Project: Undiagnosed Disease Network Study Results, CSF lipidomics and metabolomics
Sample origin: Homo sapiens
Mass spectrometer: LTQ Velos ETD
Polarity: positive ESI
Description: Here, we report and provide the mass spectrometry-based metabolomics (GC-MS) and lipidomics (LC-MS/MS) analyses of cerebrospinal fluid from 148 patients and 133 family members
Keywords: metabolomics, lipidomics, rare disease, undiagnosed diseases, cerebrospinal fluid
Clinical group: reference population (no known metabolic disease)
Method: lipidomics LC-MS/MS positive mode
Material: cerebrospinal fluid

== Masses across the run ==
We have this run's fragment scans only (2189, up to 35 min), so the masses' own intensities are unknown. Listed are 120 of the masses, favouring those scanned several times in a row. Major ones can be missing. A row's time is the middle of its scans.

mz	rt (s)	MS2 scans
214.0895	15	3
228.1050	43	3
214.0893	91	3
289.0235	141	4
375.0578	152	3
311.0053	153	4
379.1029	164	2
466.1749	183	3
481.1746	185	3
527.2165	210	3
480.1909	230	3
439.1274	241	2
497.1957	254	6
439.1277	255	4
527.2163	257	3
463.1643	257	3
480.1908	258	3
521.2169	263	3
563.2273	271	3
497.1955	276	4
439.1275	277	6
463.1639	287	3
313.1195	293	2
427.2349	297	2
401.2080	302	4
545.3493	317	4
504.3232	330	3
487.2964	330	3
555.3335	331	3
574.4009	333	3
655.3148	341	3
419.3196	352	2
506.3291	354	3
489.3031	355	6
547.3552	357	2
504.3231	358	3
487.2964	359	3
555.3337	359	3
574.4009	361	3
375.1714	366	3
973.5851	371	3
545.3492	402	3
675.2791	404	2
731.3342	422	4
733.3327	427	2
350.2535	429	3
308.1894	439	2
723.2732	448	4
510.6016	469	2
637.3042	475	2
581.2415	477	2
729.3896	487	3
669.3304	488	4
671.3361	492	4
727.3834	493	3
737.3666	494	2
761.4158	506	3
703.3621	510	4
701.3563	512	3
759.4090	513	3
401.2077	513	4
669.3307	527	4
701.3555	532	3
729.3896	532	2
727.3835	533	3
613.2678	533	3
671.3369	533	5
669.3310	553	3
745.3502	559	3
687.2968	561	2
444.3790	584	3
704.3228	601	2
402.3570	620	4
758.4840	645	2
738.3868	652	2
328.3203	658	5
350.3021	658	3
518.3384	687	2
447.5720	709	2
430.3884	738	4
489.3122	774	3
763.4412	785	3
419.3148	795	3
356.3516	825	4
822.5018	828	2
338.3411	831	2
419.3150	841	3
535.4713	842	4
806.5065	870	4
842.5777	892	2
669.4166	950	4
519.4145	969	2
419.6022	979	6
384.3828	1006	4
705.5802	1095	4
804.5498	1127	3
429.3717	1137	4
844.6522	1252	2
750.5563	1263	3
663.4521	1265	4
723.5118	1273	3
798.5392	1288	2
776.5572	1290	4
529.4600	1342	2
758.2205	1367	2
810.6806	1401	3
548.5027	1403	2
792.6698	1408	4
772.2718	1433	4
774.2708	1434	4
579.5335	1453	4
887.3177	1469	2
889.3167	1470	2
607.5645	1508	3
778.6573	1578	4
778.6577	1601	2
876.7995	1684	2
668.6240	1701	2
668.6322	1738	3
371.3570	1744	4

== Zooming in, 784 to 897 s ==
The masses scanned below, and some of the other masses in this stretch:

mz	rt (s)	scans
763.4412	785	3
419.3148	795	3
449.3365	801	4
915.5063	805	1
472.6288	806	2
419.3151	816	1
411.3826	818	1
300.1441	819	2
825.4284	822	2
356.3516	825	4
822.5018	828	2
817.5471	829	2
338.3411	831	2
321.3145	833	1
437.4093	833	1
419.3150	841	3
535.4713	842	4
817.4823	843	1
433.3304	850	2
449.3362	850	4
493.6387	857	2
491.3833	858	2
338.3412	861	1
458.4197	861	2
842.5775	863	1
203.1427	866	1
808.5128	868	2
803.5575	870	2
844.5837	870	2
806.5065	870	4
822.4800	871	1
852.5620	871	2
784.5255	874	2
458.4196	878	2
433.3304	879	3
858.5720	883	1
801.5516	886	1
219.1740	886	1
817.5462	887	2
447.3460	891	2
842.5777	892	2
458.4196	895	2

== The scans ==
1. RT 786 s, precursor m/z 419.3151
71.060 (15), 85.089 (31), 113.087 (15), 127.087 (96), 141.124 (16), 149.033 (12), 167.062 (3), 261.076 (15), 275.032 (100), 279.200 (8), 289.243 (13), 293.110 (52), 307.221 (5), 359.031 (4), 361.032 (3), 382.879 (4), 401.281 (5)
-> Ion formula probably C26H43O4+. This scan alone may not settle the call. Some main peaks are unassigned, so the spectrum may be mixed.

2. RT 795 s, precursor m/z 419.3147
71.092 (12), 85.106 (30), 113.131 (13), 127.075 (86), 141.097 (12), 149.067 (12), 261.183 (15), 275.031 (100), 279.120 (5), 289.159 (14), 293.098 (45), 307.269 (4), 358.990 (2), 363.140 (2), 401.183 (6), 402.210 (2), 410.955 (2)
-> Ion formula probably C26H43O4+. Some main peaks are unassigned, so the spectrum may be mixed.

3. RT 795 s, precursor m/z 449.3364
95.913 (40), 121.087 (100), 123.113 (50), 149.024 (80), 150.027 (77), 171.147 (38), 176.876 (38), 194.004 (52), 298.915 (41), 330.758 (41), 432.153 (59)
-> The ion is C26H45N2O4+. This scan alone may not settle the call.

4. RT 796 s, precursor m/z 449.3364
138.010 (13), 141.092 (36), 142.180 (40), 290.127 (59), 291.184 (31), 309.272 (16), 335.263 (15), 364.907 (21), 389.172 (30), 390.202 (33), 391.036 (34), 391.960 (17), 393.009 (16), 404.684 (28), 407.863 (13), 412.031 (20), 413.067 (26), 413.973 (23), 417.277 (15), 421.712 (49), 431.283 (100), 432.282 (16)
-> The ion is C26H45N2O4+. This scan alone may not settle the call. Some main peaks are unassigned, so the spectrum may be mixed.

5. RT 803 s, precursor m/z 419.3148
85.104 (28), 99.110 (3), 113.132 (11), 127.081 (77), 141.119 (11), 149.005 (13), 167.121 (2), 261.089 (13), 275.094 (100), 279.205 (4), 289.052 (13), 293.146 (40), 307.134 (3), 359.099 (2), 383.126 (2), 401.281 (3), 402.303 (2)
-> The ion is C26H43O4+. This scan alone may not settle the call. Some main peaks are unassigned, so the spectrum may be mixed.

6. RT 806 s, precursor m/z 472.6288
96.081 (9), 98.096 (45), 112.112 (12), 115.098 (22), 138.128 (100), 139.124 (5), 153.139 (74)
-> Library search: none. Formula: undetermined. Fragments with one fitting formula: 153.139 C9H17N2+, 138.128 C9H16N+, 115.098 C4H11N4+, 112.112 C7H14N+, 98.096 C6H12N+, 96.081 C6H10N+.

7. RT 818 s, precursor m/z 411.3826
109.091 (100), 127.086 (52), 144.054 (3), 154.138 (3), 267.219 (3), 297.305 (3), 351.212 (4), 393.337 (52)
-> Ion formula probably C26H51O3+. This scan alone may not settle the call. Some main peaks are unassigned, so the spectrum may be mixed.

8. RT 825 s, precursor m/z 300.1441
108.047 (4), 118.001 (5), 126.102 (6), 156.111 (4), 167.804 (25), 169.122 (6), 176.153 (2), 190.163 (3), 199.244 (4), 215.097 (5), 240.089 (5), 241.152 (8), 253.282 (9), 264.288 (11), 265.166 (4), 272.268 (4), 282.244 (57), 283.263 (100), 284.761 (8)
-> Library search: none. Formula: undetermined. Fragments with one fitting formula: 169.122 C10H17O2+, 126.102 C6H12N3+.

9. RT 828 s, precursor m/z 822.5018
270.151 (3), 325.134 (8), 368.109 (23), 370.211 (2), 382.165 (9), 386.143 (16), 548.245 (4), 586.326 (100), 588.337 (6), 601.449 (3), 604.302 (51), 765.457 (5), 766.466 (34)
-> Likely formula C48H69N3O7 ([M+Na]+, ion C48H69N3NaO7+). This scan alone may not settle the call. (p = 0.83).
Possible structures for C48H69N3O7 [M+Na]+ (probability): CC(C)(C)c1cc(Cn2c(=O)n(Cc3cc(C(C)(C)C)c(O)c(C(C)(C)C)c3)c(=O)n(Cc3cc(C(C)(C)C)c(O)c(C(C)(C)CO)c3)c2=O)cc(C(C)(C)C)c1O (in silico) 5% | CC(C)(C)c1cc(Cn2c(=O)n(Cc3cc(C(C)(C)C)c(O)c(C(C)(C)C)c3)c(=O)n(C(O)c3cc(C(C)(C)C)c(O)c(C(C)(C)C)c3)c2=O)cc(C(C)(C)C)c1O (in silico) 3% | CC(C)(C)c1cc(Cn2c(=O)n(Cc3cc(C(C)(C)C)c(O)c(C(C)(C)C)c3)c(=O)n(Cc3cc(C(C)(C)C)c(O)c(C(C)(C)C)c3O)c2=O)cc(C(C)(C)C)c1O (in silico) 3% | something else 89%
Fragment ions: 325.134 C22H17N2O+ | 382.165 C22H24NO5+

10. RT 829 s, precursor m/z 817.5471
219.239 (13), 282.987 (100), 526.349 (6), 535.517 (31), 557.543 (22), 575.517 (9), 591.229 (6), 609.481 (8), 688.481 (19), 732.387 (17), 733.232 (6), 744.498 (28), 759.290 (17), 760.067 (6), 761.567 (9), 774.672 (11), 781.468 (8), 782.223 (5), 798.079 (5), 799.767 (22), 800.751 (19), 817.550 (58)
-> Elutes with scan 9, and the two masses fit one molecule, C48H69N3O7, as [M+Na]+ there and [M+NH4]+ here. So this ion is probably C48H73N4O7+.

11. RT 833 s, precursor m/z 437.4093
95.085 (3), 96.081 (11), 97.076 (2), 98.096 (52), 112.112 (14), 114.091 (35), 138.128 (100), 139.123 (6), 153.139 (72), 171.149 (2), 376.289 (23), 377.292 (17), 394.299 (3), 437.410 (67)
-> Ion formula probably C27H53N2O2+. (p = 0.56).
Fragment ions: 96.081 C6H10N+ | 98.096 C6H12N+ | 112.112 C7H14N+ | 114.091 C6H12NO+ | 138.128 C9H16N+ | 139.123 C8H15N2+ | 153.139 C9H17N2+ | 437.410 C27H53N2O2+ precursor

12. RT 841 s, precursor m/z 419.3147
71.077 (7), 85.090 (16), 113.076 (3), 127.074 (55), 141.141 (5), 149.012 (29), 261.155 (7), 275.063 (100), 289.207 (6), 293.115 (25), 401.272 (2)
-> Ion formula probably C26H43O4+. This scan alone may not settle the call. Some main peaks are unassigned, so the spectrum may be mixed.

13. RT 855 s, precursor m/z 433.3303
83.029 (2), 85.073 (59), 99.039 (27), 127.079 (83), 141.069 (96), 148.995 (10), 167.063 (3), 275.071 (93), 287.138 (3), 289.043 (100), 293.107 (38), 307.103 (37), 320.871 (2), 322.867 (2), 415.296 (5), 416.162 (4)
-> Ion formula probably C27H45O4+. This scan alone may not settle the call. Some main peaks are unassigned, so the spectrum may be mixed.

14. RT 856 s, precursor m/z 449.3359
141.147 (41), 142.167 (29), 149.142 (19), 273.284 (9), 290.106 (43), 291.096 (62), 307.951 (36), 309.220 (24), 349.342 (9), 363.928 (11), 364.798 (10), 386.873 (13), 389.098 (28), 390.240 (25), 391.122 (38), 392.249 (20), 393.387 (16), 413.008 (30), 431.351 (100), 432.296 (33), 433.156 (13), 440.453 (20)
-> Ion formula probably C26H45N2O4+. This scan alone may not settle the call. Some main peaks are unassigned, so the spectrum may be mixed.

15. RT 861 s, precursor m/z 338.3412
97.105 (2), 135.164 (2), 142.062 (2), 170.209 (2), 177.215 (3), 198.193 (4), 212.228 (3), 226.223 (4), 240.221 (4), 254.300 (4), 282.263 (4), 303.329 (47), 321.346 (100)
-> Ion formula probably C22H44NO+. This scan alone may not settle the call. Some main peaks are unassigned, so the spectrum may be mixed.

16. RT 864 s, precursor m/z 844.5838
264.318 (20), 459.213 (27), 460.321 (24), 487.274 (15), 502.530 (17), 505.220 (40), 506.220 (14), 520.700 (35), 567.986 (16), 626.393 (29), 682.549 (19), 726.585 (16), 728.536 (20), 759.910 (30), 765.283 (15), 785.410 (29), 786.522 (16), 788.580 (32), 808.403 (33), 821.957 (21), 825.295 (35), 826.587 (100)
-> Ion formula probably C49H83NO8P+. This scan alone may not settle the call. Some main peaks are unassigned, so the spectrum may be mixed.

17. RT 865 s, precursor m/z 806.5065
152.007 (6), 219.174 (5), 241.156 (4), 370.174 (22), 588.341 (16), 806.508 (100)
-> Tentatively CC(C)Cc1cc(Cn2c(=O)n(Cc3cc(CC(C)C)c(O)c(C(C)(C)C)c3)c(=O)n(Cc3cc(CC(C)C)c(O)c(C(C)(C)C)c3)c2=O)cc(C(C)(C)C)c1O or a related isomer (C48H69N3O6, [M+Na]+). (p = 0.51). Likely class: Benzene and substituted derivatives.
Fragment ions: 152.007 C3H3N3NaO3+ | 219.174 C15H23O+ | 241.156 C15H22NaO+ | 370.174 C18H25N3NaO4+ | 806.508 C48H69N3NaO6+ precursor

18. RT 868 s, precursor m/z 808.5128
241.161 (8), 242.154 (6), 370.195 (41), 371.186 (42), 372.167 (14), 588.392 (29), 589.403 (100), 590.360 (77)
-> Ion formula probably C48H69N3NaO6+. What was isolated is the M+2 isotope of that ion. (p = 0.70)

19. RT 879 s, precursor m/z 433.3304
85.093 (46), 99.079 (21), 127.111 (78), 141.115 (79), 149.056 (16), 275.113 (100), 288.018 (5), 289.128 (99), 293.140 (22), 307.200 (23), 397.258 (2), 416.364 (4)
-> Ion formula probably C27H45O4+. This scan alone may not settle the call. Some main peaks are unassigned, so the spectrum may be mixed.

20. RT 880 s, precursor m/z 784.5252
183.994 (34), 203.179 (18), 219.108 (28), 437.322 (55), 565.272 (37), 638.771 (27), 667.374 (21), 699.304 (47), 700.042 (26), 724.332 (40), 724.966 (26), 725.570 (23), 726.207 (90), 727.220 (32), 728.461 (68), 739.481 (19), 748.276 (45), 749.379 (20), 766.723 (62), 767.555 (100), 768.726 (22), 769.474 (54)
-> This mass peaks at the same time as that of scan 17, and together they fit one molecule, C48H69N3O6, as [M+Na]+ there and [M+H]+ here. That would make the ion C48H70N3O6+.

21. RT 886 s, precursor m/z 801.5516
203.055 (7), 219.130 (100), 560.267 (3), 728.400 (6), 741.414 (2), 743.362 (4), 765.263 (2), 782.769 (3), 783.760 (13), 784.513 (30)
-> Ion formula probably C48H73N4O6+. This ion alone may not settle the call. Some main peaks are unassigned, so the spectrum may be mixed.

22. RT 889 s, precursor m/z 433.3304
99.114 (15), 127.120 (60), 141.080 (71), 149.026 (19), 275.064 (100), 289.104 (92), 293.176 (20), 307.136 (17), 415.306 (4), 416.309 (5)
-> Ion formula probably C27H45O4+. This scan alone may not settle the call. Some main peaks are unassigned, so the spectrum may be mixed.

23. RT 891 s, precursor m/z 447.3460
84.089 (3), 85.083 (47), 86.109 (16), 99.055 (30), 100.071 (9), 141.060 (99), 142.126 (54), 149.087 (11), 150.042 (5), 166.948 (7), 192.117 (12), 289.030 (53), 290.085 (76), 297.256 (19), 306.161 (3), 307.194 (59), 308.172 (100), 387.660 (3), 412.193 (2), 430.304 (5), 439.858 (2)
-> Ion formula probably C28H47O4+. Some main peaks are unassigned, so the spectrum may be mixed.

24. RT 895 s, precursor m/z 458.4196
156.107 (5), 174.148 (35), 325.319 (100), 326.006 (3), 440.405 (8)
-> Ion formula probably C27H56NO4+. This scan alone may not settle the call.

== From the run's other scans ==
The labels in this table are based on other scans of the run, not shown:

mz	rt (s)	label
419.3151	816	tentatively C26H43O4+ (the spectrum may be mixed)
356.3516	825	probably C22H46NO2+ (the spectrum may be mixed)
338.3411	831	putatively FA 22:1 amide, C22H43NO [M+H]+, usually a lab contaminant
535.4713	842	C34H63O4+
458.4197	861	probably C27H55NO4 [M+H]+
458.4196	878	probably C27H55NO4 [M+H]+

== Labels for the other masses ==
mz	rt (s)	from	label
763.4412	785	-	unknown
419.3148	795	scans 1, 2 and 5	tentatively C26H43O4+ (the spectrum may be mixed)
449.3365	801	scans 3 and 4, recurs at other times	probably C26H45N2O4+ (perhaps background, or a peak's tail)
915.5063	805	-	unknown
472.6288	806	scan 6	unknown
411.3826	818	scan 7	tentatively C26H51O3+ (the spectrum may be mixed)
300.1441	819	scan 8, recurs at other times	unknown (perhaps background, or a peak's tail)
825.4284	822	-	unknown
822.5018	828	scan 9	probably C48H69N3O7 [M+Na]+
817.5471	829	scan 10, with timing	probably [M+NH4]+ of the molecule that gives 822.5018 (C48H69N3O7)
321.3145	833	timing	probably [M+H-NH3]+ of the molecule that gives 338.3411 (putatively FA 22:1 amide), usually a lab contaminant
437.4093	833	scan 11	tentatively C27H53N2O2+
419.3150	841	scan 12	tentatively C26H43O4+ (the spectrum may be mixed)
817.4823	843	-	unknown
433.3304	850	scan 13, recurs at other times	tentatively C27H45O4+ (the spectrum may be mixed) (perhaps background, or a peak's tail)
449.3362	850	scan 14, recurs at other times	tentatively C26H45N2O4+ (the spectrum may be mixed) (perhaps background, or a peak's tail)
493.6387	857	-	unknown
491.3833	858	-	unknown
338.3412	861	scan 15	tentatively C22H44NO+ (the spectrum may be mixed)
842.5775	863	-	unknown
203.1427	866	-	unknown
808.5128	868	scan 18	perhaps an isotope peak of C48H69N3NaO6+
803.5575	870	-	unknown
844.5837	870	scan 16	tentatively C49H83NO8P+ (the spectrum may be mixed)
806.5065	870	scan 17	tentatively CC(C)Cc1cc(Cn2c(=O)n(Cc3cc(CC(C)C)c(O)c(C(C)(C)C)c3)c(=O)n(Cc3cc(CC(C)C)c(O)c(C(C)(C)C)c3)c2=O)cc(C(C)(C)C)c1O or an isomer, C48H69N3O6 [M+Na]+, usually a lab contaminant
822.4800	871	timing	probably [M+K]+ of the molecule that gives 806.5065 (C48H69N3O6), usually a lab contaminant
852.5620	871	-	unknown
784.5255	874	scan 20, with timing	probably [M+H]+ of the molecule that gives 806.5065 (C48H69N3O6), usually a lab contaminant
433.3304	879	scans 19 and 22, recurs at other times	tentatively C27H45O4+ (the spectrum may be mixed) (perhaps background, or a peak's tail)
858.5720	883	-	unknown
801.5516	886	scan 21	tentatively C48H73N4O6+ (the spectrum may be mixed)
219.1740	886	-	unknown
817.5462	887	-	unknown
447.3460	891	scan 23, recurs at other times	tentatively C28H47O4+ (the spectrum may be mixed) (perhaps background, or a peak's tail)
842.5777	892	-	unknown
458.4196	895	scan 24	tentatively C27H56NO4+

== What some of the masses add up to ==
- At 828 s, 2 masses probably come from one molecule, C48H69N3O7: 822.5018 [M+Na]+ and 817.5471 [M+NH4]+.
- At 831 s, 2 masses probably come from one molecule, putatively FA 22:1 amide (C22H43NO), usually a lab contaminant: 338.3411 [M+H]+ and 321.3145 [M+H-NH3]+.
- At 870 s, 3 masses probably come from one molecule, tentatively CC(C)Cc1cc(Cn2c(=O)n(Cc3cc(CC(C)C)c(O)c(C(C)(C)C)c3)c(=O)n(Cc3cc(CC(C)C)c(O)c(C(C)(C)C)c3)c2=O)cc(C(C)(C)C)c1O or an isomer (C48H69N3O6), usually a lab contaminant: 806.5065 [M+Na]+, 784.5255 [M+H]+ and 822.4800 [M+K]+.